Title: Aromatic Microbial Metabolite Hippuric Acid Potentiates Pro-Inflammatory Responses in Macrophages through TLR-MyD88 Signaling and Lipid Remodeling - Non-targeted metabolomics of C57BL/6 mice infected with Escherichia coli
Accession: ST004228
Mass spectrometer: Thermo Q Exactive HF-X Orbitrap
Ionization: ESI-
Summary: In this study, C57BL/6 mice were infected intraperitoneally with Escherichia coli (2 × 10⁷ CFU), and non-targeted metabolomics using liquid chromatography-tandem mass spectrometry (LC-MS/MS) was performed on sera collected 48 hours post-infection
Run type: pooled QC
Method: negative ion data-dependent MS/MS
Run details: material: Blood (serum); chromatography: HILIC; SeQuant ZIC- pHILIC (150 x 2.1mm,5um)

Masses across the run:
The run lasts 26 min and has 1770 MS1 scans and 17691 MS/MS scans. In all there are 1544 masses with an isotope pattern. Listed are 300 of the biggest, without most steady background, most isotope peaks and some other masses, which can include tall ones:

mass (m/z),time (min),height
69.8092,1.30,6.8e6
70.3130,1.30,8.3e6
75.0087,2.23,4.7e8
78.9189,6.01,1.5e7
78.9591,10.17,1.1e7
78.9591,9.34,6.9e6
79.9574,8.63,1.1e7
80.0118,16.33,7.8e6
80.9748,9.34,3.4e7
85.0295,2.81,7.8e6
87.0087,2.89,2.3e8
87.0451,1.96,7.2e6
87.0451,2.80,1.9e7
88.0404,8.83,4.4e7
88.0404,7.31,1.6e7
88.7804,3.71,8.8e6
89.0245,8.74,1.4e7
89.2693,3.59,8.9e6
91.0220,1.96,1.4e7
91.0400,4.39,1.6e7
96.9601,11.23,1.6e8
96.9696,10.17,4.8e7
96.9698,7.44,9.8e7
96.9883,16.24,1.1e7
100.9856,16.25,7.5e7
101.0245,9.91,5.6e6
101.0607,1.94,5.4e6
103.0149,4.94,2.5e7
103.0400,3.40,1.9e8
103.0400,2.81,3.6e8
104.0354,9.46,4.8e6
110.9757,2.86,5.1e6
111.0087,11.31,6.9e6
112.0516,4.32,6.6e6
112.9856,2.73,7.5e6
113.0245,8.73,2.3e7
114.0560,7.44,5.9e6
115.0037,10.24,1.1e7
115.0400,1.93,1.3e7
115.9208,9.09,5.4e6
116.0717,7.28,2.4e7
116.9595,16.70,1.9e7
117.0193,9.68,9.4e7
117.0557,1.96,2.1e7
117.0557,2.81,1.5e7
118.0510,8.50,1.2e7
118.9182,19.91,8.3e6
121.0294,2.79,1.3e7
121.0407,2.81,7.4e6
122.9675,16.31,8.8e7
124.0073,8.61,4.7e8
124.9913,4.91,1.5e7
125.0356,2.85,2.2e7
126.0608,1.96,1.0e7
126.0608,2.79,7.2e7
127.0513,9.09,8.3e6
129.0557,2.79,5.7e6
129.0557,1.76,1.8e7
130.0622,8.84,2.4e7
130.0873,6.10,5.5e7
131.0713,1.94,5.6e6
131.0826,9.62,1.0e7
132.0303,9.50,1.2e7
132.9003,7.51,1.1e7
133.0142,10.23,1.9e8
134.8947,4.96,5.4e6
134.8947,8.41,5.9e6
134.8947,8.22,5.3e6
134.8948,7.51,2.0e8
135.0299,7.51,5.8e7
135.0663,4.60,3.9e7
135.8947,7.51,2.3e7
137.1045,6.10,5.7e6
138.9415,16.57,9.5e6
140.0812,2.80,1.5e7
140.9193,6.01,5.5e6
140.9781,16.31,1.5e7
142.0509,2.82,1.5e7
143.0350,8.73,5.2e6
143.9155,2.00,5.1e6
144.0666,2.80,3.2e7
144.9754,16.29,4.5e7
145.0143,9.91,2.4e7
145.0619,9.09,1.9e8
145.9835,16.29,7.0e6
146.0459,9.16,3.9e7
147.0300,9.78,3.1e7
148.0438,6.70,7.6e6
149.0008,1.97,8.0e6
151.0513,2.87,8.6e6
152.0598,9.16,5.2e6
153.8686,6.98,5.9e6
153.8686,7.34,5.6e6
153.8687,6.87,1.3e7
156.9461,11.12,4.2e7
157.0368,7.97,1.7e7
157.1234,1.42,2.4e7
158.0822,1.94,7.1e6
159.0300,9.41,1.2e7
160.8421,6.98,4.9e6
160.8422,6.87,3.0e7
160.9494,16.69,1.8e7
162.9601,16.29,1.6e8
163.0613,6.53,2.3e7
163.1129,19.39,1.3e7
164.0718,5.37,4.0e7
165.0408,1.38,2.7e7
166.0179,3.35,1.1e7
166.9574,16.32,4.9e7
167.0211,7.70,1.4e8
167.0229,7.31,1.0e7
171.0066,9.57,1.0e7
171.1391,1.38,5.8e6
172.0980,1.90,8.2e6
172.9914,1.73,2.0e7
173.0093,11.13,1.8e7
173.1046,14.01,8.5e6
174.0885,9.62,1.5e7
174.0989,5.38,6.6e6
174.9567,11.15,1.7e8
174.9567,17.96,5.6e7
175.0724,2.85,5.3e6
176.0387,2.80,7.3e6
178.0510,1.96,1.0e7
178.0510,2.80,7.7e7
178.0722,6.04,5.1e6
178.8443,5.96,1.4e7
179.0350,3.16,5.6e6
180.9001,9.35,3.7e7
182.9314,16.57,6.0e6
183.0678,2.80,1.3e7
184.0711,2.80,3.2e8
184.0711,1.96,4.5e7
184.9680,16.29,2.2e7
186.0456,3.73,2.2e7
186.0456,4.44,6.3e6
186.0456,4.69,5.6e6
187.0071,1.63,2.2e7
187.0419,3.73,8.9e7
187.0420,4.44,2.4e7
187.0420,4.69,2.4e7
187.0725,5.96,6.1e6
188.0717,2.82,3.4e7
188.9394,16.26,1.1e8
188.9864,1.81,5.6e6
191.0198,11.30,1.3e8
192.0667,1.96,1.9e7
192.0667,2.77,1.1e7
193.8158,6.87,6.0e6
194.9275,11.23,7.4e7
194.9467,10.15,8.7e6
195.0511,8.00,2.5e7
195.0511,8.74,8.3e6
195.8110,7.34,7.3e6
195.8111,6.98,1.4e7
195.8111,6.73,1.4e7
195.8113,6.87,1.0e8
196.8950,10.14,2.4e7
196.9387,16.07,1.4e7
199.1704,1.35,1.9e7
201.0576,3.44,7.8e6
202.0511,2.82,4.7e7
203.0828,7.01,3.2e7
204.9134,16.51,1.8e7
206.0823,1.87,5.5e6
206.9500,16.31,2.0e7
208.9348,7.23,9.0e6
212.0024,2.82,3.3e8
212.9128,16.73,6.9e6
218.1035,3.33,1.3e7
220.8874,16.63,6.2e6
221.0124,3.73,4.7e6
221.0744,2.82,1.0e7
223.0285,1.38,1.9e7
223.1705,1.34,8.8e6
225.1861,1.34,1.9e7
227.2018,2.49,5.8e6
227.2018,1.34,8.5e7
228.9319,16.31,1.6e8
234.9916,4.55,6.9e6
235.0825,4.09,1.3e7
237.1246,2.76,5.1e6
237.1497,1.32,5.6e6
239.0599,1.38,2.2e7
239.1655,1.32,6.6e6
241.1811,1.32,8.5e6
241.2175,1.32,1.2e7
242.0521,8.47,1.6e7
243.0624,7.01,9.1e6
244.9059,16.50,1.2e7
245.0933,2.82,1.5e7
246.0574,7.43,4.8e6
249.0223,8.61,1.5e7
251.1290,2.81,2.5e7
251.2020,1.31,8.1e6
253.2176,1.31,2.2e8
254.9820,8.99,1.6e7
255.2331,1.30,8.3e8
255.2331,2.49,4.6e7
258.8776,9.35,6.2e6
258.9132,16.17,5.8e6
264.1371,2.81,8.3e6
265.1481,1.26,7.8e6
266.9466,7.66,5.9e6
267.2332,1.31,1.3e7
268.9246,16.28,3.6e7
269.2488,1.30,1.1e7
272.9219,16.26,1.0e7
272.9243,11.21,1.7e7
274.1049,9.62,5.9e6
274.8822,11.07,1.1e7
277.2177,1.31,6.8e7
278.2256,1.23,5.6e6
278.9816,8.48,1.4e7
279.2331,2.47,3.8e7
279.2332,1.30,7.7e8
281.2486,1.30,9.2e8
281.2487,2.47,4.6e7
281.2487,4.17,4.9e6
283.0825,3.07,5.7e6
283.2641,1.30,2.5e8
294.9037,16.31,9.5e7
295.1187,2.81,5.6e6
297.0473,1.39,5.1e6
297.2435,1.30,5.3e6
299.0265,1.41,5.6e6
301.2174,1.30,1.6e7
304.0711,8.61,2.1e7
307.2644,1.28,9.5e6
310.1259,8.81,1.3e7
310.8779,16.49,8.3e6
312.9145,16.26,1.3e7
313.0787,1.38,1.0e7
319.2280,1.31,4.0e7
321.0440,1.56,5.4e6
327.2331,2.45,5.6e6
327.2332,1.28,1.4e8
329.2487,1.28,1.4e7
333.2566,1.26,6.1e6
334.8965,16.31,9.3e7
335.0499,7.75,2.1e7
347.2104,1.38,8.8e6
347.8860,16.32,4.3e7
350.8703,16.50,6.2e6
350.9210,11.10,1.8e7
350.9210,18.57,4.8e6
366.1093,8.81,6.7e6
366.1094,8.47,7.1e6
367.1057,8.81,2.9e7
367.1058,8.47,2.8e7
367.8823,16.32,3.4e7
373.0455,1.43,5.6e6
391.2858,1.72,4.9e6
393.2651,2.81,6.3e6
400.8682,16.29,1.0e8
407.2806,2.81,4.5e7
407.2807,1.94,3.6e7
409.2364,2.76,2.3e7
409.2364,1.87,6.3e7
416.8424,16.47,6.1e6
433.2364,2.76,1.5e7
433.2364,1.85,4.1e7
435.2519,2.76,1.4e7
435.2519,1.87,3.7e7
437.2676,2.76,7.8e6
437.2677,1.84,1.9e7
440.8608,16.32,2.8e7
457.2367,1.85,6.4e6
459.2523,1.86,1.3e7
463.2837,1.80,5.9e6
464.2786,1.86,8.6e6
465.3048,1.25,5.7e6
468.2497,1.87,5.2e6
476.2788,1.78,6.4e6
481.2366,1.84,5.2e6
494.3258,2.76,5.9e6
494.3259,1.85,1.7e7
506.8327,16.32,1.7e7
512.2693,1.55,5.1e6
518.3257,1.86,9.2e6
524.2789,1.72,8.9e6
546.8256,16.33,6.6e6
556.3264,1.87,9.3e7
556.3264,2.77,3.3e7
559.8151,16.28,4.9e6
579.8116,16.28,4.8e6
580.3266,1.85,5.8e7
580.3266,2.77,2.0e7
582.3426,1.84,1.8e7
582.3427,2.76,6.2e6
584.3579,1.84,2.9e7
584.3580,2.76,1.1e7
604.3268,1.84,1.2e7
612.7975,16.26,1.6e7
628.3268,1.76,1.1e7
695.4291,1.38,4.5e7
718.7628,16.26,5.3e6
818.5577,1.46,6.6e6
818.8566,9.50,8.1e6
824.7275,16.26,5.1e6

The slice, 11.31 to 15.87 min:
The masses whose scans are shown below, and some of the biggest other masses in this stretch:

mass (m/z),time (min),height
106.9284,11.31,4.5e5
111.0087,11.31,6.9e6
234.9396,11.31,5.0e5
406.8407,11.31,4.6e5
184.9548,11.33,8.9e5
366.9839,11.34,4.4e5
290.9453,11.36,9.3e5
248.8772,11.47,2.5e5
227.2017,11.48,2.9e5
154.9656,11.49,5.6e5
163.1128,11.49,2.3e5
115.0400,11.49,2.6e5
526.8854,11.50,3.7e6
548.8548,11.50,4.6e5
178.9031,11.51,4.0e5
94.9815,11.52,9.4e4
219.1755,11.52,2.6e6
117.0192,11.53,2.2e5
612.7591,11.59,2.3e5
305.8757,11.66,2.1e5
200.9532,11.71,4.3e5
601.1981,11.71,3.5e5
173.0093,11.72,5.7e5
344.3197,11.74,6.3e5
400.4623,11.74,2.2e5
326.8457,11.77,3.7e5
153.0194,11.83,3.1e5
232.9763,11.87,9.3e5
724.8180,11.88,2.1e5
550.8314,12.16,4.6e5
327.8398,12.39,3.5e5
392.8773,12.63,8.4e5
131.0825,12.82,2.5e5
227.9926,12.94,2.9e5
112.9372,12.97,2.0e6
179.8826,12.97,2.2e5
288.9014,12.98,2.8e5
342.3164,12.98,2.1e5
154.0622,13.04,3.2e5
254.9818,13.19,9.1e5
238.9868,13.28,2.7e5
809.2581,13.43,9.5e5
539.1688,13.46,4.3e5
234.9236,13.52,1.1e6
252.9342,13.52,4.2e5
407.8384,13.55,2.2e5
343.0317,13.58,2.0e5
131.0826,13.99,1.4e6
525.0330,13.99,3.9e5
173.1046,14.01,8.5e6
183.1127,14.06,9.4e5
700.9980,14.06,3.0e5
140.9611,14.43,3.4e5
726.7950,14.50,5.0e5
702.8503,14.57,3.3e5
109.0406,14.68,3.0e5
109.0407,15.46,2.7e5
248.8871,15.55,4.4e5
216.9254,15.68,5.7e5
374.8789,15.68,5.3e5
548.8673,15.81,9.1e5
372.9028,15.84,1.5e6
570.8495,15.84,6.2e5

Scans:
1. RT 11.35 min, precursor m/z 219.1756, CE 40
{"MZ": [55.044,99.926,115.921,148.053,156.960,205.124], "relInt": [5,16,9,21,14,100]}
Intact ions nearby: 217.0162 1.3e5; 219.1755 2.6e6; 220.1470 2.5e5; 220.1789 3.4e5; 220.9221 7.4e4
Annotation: Tentative composition C15H23O-. Some main peaks are unassigned, so the spectrum may be mixed.

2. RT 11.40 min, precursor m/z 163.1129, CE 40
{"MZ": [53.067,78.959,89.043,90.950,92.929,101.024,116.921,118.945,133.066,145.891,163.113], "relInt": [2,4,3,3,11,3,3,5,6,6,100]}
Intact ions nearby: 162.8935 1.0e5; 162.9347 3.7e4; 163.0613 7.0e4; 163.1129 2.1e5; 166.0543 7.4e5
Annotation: Tentative composition C11H15O-. The call may need more than this one scan. The spectrum may be mixed.

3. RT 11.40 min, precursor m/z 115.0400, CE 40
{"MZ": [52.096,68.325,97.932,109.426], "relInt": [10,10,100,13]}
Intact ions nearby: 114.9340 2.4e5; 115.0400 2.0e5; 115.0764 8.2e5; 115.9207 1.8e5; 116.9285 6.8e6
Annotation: The ion is C5H7O3-. This scan alone may not settle the call. The spectrum may be mixed.

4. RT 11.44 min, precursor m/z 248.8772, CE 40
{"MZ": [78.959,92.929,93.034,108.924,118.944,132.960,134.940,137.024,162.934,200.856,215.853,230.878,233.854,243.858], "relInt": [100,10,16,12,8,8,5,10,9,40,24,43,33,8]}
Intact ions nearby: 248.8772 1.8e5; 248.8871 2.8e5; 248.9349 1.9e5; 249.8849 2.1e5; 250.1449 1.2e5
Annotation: Likely inorganic or metal-containing ion. The spectrum may be mixed.

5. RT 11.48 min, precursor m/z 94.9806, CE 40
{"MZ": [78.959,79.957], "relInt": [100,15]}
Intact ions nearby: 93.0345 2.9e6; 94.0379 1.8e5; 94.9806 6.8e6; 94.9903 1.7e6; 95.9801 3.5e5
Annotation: The ion is CH3O3S-. May be an in-source fragment. Some main peaks are unassigned, so the spectrum may be mixed.

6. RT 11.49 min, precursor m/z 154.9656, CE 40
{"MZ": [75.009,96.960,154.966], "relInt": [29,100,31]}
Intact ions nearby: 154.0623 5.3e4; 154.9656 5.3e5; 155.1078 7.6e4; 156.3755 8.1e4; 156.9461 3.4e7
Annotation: [M-H]- of C2H4O6S, probably 2-(sulfooxy)acetic acid, O=C(O)COS(=O)(=O)O. Class: Organic sulfuric acids and derivatives.
Annotated peaks:
- 154.966 = C2H3O6S- (precursor)
- 96.960 = HO4S- hydrogen sulfate
- 75.009 = C2H3O3- (loss of SO3)
Chance of each structure for C2H4O6S [M-H]-:
- 2-(sulfooxy)acetic acid, O=C(O)COS(=O)(=O)O, p=78%
- other, p=22%

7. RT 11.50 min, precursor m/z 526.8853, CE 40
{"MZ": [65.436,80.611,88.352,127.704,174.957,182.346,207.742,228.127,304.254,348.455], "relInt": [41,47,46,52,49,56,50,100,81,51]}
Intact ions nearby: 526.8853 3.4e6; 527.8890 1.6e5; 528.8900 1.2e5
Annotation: Likely inorganic or metal-containing ion. This scan alone may not settle the call.

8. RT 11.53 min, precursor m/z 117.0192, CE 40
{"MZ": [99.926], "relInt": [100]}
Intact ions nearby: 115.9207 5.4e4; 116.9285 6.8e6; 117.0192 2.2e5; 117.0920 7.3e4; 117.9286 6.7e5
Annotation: Tentative composition C4H5O4-. The spectrum may be mixed.

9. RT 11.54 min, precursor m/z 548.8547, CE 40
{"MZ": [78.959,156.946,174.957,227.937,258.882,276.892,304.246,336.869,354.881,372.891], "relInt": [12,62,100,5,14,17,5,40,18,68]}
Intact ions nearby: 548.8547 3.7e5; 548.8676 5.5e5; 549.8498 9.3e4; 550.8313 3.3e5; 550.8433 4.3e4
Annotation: Likely inorganic or metal-containing ion. The spectrum may be mixed.

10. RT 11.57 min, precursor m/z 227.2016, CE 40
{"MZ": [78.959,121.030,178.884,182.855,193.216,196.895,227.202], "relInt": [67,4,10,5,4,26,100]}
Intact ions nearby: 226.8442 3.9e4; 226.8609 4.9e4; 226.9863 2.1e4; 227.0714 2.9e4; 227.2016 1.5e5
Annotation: Tentative composition C14H27O2-. Some main peaks are unassigned, so the spectrum may be mixed.

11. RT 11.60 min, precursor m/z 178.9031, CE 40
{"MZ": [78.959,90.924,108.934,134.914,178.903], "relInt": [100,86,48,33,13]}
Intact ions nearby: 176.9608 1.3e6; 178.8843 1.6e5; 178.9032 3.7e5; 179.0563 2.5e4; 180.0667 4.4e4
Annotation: Likely inorganic or metal-containing ion.

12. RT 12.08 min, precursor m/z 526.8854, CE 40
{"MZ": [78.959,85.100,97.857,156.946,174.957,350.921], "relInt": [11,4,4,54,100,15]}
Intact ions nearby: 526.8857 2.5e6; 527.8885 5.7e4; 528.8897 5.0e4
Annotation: Likely inorganic or metal-containing ion.

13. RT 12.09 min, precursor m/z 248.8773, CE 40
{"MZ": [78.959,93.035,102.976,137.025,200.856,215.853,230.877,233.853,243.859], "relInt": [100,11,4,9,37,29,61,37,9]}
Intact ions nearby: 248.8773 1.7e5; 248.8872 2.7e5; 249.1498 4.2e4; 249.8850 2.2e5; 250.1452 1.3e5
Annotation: Likely inorganic or metal-containing ion. The spectrum may be mixed.

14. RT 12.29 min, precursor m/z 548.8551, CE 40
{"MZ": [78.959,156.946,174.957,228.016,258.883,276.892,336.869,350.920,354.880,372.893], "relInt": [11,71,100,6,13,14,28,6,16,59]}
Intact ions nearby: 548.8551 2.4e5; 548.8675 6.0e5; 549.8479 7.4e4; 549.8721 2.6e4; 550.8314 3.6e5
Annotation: Likely inorganic or metal-containing ion. The spectrum may be mixed.

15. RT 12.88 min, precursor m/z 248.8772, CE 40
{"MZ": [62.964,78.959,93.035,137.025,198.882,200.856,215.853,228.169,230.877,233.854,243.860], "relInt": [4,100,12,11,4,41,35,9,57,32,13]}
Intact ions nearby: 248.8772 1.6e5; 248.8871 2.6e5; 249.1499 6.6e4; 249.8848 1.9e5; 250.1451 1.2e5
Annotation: Likely inorganic or metal-containing ion. The spectrum may be mixed.

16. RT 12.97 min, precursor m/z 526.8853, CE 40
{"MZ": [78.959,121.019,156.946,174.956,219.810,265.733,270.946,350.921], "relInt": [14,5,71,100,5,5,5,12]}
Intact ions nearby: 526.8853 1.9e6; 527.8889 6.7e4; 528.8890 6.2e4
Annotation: Likely inorganic or metal-containing ion.

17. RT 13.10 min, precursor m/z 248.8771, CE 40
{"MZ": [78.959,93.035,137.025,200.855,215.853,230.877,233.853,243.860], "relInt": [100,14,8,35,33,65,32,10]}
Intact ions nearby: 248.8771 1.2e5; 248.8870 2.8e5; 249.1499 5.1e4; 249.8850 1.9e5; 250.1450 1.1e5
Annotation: Likely inorganic or metal-containing ion. The spectrum may be mixed.

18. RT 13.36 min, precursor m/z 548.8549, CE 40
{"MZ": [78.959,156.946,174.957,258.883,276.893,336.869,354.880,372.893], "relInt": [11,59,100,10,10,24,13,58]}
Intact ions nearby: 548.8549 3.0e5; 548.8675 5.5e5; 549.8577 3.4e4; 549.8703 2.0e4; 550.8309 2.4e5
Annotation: Likely inorganic or metal-containing ion. The spectrum may be mixed.

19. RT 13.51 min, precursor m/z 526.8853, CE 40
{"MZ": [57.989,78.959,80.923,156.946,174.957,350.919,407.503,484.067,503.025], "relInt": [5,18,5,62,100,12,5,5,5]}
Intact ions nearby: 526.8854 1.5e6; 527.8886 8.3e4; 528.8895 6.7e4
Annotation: Likely inorganic or metal-containing ion.

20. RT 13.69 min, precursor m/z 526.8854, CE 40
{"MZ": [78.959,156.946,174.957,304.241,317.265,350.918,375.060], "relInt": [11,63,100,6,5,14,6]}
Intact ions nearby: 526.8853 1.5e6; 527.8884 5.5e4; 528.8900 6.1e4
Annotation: Likely inorganic or metal-containing ion.

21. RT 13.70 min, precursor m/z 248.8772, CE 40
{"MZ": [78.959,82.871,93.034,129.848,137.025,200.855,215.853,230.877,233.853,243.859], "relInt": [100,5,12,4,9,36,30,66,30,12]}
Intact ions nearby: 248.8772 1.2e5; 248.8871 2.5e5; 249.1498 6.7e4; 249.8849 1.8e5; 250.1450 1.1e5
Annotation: Likely inorganic or metal-containing ion. The spectrum may be mixed.

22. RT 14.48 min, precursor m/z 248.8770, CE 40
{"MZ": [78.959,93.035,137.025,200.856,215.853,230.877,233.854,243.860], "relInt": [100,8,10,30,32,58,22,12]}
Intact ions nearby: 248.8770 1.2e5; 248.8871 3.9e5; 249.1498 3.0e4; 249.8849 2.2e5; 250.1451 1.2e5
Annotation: Likely inorganic or metal-containing ion. The spectrum may be mixed.

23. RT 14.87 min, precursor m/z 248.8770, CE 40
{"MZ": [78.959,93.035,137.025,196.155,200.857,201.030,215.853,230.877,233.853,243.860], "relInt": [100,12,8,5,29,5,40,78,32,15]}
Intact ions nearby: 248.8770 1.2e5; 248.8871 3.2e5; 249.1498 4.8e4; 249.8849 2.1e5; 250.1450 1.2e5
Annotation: Likely inorganic or metal-containing ion. The spectrum may be mixed.

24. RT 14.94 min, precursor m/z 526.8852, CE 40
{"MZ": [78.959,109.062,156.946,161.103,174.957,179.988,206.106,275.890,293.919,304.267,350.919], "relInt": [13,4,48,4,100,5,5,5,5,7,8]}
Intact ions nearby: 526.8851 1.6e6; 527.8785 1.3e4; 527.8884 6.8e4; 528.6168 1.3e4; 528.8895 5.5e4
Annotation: Likely inorganic or metal-containing ion.

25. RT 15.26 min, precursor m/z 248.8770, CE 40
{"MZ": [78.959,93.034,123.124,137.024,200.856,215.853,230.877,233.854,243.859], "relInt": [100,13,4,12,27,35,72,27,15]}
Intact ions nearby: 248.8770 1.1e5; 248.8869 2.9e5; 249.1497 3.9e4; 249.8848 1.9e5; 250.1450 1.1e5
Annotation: Likely inorganic or metal-containing ion. The spectrum may be mixed.

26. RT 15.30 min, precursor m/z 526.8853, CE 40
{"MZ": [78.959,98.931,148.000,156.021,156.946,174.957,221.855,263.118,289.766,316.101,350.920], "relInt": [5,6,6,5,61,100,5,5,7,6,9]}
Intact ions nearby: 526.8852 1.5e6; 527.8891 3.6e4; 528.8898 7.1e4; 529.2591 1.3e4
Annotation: Likely inorganic or metal-containing ion.

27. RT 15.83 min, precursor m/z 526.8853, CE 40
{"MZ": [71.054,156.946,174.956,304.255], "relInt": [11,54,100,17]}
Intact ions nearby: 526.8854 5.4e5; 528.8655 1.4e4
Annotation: Likely inorganic or metal-containing ion.

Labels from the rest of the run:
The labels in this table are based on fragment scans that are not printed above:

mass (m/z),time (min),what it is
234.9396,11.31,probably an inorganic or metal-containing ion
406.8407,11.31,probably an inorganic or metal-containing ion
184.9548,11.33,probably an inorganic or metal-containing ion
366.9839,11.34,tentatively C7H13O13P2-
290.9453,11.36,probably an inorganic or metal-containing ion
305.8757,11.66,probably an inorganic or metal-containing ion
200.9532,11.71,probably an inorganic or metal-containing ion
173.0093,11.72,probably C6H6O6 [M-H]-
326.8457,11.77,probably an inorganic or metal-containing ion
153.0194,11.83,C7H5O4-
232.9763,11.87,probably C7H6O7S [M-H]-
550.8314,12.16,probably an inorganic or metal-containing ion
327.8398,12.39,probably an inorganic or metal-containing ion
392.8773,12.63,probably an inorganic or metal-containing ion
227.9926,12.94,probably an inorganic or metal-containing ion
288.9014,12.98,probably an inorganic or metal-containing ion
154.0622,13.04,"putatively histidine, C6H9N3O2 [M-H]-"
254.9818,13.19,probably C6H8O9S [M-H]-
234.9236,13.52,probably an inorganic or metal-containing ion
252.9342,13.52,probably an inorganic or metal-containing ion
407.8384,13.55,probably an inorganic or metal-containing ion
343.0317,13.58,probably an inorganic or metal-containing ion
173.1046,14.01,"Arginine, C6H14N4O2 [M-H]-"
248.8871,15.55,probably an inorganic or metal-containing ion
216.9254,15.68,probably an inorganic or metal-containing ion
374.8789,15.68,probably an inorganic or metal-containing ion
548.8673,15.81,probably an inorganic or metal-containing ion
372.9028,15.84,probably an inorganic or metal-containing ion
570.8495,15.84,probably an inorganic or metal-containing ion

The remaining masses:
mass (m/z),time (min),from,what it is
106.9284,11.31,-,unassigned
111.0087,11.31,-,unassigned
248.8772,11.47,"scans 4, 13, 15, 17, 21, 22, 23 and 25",probably an inorganic or metal-containing ion
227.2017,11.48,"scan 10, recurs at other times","tentatively C14H27O2- (the spectrum may be mixed) (perhaps background, or a peak's tail)"
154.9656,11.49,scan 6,"likely 2-(sulfooxy)acetic acid, C2H4O6S [M-H]-"
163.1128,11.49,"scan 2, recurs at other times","tentatively C11H15O- (the spectrum may be mixed) (perhaps background, or a peak's tail)"
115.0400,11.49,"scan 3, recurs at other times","probably C5H7O3- (the spectrum may be mixed) (perhaps background, or a peak's tail)"
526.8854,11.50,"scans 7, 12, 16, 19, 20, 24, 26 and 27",probably an inorganic or metal-containing ion
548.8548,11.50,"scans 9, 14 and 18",probably an inorganic or metal-containing ion
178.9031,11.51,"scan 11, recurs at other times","probably an inorganic or metal-containing ion (perhaps background, or a peak's tail)"
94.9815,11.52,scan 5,probably CH3O3S- (the spectrum may be mixed)
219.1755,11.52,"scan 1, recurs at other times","tentatively C15H23O- (the spectrum may be mixed) (perhaps background, or a peak's tail)"
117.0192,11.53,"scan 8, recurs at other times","tentatively C4H5O4- (the spectrum may be mixed) (perhaps background, or a peak's tail)"
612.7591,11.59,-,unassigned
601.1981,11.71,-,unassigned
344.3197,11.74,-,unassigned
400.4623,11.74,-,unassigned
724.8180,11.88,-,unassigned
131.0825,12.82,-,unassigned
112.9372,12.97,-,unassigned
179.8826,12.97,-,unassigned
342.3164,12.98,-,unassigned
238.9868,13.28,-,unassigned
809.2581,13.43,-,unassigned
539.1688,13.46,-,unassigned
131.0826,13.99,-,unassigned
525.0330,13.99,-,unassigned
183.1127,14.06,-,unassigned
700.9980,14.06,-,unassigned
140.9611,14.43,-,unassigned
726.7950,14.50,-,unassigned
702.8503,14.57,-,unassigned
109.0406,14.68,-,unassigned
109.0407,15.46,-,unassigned